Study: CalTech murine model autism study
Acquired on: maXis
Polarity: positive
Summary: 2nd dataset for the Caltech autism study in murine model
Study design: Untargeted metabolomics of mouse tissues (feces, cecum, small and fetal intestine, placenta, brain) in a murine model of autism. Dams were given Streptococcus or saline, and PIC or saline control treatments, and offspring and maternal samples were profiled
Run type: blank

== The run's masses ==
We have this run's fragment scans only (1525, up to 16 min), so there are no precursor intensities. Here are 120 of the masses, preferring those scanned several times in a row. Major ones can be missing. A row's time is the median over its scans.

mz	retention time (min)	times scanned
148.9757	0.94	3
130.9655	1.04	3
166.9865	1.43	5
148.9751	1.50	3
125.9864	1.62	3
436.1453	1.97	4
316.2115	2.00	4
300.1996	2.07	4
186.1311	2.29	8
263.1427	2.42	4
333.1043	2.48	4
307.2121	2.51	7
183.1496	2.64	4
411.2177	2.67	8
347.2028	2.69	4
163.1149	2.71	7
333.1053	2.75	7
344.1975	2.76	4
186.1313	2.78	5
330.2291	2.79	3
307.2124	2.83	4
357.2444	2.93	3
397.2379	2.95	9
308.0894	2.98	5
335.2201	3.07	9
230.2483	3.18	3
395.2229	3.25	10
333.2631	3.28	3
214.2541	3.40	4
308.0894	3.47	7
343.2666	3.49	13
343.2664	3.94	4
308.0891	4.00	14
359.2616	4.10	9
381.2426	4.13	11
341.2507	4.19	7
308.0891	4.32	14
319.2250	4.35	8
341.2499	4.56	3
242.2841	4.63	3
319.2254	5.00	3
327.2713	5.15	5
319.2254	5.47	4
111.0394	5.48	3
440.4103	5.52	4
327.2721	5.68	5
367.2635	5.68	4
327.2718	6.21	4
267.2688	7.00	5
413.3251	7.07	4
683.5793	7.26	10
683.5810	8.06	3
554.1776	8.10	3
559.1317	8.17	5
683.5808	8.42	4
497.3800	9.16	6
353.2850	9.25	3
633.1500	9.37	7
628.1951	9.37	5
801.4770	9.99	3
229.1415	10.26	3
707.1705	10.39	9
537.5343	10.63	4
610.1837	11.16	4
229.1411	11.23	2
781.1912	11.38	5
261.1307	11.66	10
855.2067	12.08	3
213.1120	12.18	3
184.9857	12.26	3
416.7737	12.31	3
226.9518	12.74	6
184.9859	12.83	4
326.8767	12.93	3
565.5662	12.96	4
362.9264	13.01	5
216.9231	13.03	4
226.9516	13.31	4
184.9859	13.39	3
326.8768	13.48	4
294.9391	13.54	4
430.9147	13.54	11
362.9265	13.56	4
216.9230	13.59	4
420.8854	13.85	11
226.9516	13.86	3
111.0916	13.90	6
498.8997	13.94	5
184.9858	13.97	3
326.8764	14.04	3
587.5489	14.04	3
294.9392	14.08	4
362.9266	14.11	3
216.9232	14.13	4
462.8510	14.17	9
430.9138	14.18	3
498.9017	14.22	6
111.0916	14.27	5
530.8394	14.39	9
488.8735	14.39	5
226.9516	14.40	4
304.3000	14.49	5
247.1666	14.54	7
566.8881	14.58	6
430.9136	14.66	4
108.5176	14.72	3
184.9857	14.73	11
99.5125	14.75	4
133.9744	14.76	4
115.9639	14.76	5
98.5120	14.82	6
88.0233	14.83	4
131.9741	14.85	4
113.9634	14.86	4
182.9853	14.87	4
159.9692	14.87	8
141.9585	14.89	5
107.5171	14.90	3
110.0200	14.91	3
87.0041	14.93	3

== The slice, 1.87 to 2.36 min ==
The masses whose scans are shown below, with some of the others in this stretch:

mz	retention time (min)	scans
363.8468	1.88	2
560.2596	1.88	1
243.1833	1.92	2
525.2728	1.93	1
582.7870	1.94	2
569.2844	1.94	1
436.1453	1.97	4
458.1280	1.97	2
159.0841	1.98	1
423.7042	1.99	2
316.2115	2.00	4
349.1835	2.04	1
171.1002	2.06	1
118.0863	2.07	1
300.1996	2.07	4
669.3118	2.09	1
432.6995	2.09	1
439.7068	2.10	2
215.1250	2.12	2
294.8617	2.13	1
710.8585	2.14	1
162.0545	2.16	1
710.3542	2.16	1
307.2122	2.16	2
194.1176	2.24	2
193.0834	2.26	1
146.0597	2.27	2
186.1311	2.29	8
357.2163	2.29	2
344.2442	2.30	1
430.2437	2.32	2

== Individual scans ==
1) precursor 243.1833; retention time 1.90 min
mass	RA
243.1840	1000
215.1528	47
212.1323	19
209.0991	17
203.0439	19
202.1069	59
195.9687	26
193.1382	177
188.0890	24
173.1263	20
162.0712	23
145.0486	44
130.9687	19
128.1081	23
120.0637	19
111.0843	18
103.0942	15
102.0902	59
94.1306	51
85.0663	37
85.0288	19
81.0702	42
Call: Mass differences fit C2H4 to 215.1528. Low-mass fragments fit 128.1081 C7H14NO+, 81.0702 C6H9+.

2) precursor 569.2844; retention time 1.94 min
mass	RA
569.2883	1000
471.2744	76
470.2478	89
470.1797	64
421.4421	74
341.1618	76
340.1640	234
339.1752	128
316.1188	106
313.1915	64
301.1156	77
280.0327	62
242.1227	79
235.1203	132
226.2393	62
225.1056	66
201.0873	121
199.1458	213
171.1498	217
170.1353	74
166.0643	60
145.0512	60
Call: Low-mass fragments fit 171.1498 C9H19N2O+.

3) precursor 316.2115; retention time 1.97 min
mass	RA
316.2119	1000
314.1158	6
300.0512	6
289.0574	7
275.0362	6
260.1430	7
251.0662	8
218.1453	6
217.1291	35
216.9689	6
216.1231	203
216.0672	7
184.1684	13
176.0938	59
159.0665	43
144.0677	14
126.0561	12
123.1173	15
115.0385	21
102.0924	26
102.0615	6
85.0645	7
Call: [M+H]+ of C16H29NO5; best candidate, uncertain: COC(=O)CCC(=O)OCCN1C(C)(C)CC(O)CC1(C)C.
Peaks:
102.0924 C5H12NO+
115.0385 C5H7O3+
123.1173 C9H15+
184.1684 C11H22NO+
216.1231 C10H18NO4+
316.2119 C16H30NO5+ precursor
Chance of each structure for C16H29NO5 [M+H]+:
COC(=O)CCC(=O)OCCN1C(C)(C)CC(O)CC1(C)C (0.62)
C=C(CC(=O)OC)OOCCN1C(C)(C)CC(O)CC1(C)C (0.06)
COC(=O)CCC(=O)OCCN1C(C)(C)CCC(O)C1(C)C (0.03)
other (0.29)

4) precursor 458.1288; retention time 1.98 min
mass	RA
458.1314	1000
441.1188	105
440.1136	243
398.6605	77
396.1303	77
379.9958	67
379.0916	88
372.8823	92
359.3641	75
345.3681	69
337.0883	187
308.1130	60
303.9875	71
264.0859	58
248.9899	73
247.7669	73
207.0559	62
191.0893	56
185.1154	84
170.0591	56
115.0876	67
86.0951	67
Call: Low-mass fragments fit 115.0876 C5H11N2O+, 86.0951 C5H12N+.

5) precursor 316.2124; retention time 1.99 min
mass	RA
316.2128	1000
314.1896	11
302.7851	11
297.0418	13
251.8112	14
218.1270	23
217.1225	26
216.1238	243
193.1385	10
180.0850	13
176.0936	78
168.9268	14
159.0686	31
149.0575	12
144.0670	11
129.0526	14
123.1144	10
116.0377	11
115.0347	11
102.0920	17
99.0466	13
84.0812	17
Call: [M+H]+ of C16H29NO5; best candidate, uncertain: COC(=O)CCC(=O)OCCN1C(C)(C)CC(O)CC1(C)C. A better scan would help confirm this.
Peaks:
84.0812 C5H10N+
102.0920 C5H12NO+
180.0850 C6H14NO5+
216.1238 C10H18NO4+
217.1225 C14H17O2+
316.2128 C16H30NO5+ precursor
Chance of each structure for C16H29NO5 [M+H]+:
COC(=O)CCC(=O)OCCN1C(C)(C)CC(O)CC1(C)C (0.54)
C=C(CC(=O)OC)OOCCN1C(C)(C)CC(O)CC1(C)C (0.05)
other (0.41)

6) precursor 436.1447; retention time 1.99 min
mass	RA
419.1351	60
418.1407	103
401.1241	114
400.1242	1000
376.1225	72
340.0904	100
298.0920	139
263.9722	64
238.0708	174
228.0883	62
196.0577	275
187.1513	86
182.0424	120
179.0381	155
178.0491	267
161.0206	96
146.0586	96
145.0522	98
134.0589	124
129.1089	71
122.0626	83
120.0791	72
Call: Likely formula C17H25NO12 ([M+H]+, ion C17H26NO12+). A better scan would help confirm this.
Peaks:
134.0589 C8H8NO+
146.0586 C9H8NO+
178.0491 C9H8NO3+
238.0708 C11H12NO5+
298.0920 C13H16NO7+
376.1225 C15H22NO10+ (C2H4O2 lost)
400.1242 C17H22NO10+ (2 H2O lost)
Chance of each structure for C17H25NO12 [M+H]+:
CC(=O)NC1C(O)CC(O)(C(=O)O)OC1C(OC(C)=O)C(COC(C)=O)OC(C)=O (0.09)
CC(=O)NC1C(OC(C)=O)CC(O)(C(=O)O)OC1C(OC(C)=O)C(O)COC(C)=O (0.03)
other (0.88)

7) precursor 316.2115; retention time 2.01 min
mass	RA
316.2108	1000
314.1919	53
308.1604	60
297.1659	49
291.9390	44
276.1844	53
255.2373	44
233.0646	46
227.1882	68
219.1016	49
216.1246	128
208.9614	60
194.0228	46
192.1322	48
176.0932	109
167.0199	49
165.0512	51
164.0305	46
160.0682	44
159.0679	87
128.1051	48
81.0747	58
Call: Best ion formula, uncertain: C16H30NO5+. A better scan would help confirm this.

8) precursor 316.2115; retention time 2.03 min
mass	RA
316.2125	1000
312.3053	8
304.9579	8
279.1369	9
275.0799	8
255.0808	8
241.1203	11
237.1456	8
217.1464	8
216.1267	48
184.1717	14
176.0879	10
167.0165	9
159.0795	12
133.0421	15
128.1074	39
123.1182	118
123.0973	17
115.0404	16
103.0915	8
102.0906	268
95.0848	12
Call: [M+H]+ of C16H29NO5; best candidate, uncertain: COC(=O)CCC(=O)OCCN1C(C)(C)CC(O)CC1(C)C.
Peaks:
95.0848 C7H11+
102.0906 C5H12NO+
128.1074 C7H14NO+
159.0795 C11H11O+
316.2125 C16H30NO5+ precursor
Chance of each structure for C16H29NO5 [M+H]+:
COC(=O)CCC(=O)OCCN1C(C)(C)CC(O)CC1(C)C (0.53)
other (0.47)

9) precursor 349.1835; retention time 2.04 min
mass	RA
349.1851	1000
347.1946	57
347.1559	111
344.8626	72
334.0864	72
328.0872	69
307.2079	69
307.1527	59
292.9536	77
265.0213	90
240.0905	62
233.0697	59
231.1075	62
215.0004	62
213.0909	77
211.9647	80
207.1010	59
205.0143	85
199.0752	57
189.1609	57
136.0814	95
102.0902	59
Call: Best ion formula, uncertain: C14H30NaO8+. This ion alone may not settle the call.

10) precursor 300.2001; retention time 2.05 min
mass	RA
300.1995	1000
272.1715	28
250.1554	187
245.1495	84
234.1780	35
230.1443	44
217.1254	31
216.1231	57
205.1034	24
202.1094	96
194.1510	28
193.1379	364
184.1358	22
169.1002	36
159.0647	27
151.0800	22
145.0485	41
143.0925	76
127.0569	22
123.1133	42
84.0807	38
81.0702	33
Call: Low-mass fragments fit 84.0807 C5H10N+, 81.0702 C6H9+.

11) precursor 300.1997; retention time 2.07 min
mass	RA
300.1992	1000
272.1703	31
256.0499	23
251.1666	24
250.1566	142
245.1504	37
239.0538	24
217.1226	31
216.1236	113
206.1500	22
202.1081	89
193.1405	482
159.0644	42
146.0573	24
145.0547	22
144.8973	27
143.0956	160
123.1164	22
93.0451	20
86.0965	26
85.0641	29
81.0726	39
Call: Best ion formula, uncertain: C12H30NO7+. This spectrum alone may not be enough to confirm it.

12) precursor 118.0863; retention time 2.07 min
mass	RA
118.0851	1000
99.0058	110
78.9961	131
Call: Best ion formula, uncertain: C5H12NO2+. A better scan would help confirm this.

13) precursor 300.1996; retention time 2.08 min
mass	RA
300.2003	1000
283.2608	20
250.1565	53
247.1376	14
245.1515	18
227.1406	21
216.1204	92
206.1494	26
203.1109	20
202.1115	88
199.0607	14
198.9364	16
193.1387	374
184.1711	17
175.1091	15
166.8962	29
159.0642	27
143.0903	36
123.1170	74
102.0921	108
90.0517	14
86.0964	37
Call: Low-mass fragments fit 123.1170 C9H15+, 102.0921 C5H12NO+, 86.0964 C5H12N+.

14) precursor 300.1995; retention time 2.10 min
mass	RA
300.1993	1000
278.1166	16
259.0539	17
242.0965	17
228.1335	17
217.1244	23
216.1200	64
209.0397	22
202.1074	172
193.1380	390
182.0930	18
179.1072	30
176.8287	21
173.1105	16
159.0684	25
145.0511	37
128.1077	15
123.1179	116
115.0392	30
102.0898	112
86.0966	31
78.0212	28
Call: Low-mass fragments fit 123.1179 C9H15+, 86.0966 C5H12N+.

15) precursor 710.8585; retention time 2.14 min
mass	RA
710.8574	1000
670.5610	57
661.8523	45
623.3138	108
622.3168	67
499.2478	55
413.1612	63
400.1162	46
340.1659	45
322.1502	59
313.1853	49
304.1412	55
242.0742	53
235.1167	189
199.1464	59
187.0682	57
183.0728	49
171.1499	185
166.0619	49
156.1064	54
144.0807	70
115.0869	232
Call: Low-mass fragments fit 171.1499 C9H19N2O+, 144.0807 C10H10N+, 115.0869 C5H11N2O+.

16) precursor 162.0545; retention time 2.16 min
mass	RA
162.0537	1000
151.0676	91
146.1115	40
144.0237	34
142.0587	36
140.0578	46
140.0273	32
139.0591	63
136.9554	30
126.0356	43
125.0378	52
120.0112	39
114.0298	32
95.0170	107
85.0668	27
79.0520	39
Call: Best ion formula, uncertain: C9H8NO2+. A better scan would help confirm this.

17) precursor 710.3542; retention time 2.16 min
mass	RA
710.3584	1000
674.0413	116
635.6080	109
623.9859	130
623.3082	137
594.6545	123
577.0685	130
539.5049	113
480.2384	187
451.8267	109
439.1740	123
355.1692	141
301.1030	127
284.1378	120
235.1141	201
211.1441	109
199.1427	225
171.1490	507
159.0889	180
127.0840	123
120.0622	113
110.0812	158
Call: Best ion formula, uncertain: C40H48N5O7+.
Peaks:
171.1490 C9H19N2O+
199.1427 C10H19N2O2+
211.1441 C11H19N2O2+
284.1378 C16H18N3O2+
355.1692 C25H23O2+
623.3082 C38H43N2O6+ (C2H5N3O lost)
710.3584 C40H48N5O7+ precursor

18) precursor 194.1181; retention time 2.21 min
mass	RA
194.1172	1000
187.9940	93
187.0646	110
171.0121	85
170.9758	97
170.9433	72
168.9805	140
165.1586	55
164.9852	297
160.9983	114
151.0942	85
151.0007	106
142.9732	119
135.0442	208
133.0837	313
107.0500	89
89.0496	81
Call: Best ion formula, uncertain: C11H16NO2+. A better scan would help confirm this.

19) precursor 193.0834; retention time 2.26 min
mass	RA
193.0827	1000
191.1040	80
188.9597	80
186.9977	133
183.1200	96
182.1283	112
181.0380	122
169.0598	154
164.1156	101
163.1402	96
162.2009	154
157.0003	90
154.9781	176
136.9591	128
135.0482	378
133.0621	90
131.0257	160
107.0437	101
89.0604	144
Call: Mass differences fit C2H4O2 to 133.0621. Low-mass fragments fit 89.0604 C4H9O2+.

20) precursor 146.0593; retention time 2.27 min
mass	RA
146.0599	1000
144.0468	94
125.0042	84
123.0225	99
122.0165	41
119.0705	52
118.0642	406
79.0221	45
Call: The ion is C9H8NO+.

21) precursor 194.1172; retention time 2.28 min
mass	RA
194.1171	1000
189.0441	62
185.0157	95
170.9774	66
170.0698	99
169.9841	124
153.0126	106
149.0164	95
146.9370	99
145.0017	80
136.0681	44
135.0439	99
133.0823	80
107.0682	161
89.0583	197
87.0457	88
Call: Best ion formula, uncertain: C11H16NO2+.

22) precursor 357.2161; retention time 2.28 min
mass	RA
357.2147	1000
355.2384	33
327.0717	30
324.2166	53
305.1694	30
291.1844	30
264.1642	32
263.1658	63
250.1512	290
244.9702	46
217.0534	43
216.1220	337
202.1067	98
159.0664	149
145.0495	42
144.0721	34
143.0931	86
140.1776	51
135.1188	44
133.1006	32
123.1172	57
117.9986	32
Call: Low-mass fragments fit 133.1006 C10H13+, 123.1172 C9H15+.

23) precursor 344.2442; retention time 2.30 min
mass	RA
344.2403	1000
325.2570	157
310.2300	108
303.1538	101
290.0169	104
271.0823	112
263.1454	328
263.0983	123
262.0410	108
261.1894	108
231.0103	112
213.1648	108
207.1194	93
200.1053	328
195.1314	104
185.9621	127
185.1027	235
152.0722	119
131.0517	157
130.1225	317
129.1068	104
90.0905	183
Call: Low-mass fragments fit 90.0905 C4H12NO+.

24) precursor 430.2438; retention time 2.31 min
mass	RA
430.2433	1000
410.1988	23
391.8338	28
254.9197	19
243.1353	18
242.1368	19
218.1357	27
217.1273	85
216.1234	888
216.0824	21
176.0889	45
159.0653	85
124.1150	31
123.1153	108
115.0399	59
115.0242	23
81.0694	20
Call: [M+H]+ of C21H35NO8; best candidate, uncertain: COC(=O)CCC(=O)OCCN1C(C)(C)CC(OC(=O)CCC(=O)OC)CC1(C)C. Class: Carboxylic acids and derivatives. A better scan would help confirm this.
Peaks:
115.0399 C5H7O3+
123.1153 C9H15+
159.0653 C7H11O4+
216.1234 C10H18NO4+
430.2433 C21H36NO8+ precursor
Chance of each structure for C21H35NO8 [M+H]+:
COC(=O)CCC(=O)OCCN1C(C)(C)CC(OC(=O)CCC(=O)OC)CC1(C)C (0.61)
other (0.39)

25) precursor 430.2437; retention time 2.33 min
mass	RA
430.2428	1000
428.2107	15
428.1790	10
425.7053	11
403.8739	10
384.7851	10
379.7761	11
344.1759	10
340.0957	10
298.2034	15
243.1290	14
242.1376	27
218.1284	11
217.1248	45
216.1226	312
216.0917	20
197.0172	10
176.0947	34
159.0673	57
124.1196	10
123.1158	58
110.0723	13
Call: Likely COC(=O)CCC(=O)OCCN1C(C)(C)CC(OC(=O)CCC(=O)OC)CC1(C)C (C21H35NO8, [M+H]+).
Peaks:
123.1158 C9H15+
216.1226 C10H18NO4+
242.1376 C12H20NO4+
430.2428 C21H36NO8+ precursor
Chance of each structure for C21H35NO8 [M+H]+:
COC(=O)CCC(=O)OCCN1C(C)(C)CC(OC(=O)CCC(=O)OC)CC1(C)C (0.73)
other (0.27)

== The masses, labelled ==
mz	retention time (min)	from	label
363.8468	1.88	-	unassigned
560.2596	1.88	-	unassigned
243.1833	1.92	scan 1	unassigned
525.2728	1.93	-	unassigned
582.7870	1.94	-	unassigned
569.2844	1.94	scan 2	unassigned
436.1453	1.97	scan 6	probably C17H25NO12 [M+H]+
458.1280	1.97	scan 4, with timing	probably [M+Na]+ of the molecule that gives 436.1453 (C17H25NO12)
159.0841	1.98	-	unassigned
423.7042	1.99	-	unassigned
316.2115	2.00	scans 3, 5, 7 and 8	tentatively COC(=O)CCC(=O)OCCN1C(C)(C)CC(O)CC1(C)C, C16H29NO5 [M+H]+, usually a lab contaminant
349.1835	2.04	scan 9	tentatively C14H30NaO8+
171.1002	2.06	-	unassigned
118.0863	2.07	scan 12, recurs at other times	tentatively C5H12NO2+ (perhaps background, or a peak's tail)
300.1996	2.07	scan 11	tentatively C12H30NO7+
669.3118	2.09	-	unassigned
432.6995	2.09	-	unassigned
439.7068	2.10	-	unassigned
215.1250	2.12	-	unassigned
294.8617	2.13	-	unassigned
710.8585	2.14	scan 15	unassigned
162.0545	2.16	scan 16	tentatively C9H8NO2+
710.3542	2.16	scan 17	tentatively C40H48N5O7+
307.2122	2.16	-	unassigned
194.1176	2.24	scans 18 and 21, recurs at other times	tentatively C11H16NO2+ (perhaps background, or a peak's tail)
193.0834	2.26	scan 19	unassigned
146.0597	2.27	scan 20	probably C9H8NO+
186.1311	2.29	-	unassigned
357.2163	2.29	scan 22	unassigned
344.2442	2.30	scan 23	unassigned
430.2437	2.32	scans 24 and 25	likely COC(=O)CCC(=O)OCCN1C(C)(C)CC(OC(=O)CCC(=O)OC)CC1(C)C, C21H35NO8 [M+H]+, usually a lab contaminant

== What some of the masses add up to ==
- At 1.97 min, 2 masses probably come from one molecule, C17H25NO12: 436.1453 [M+H]+ and 458.1280 [M+Na]+.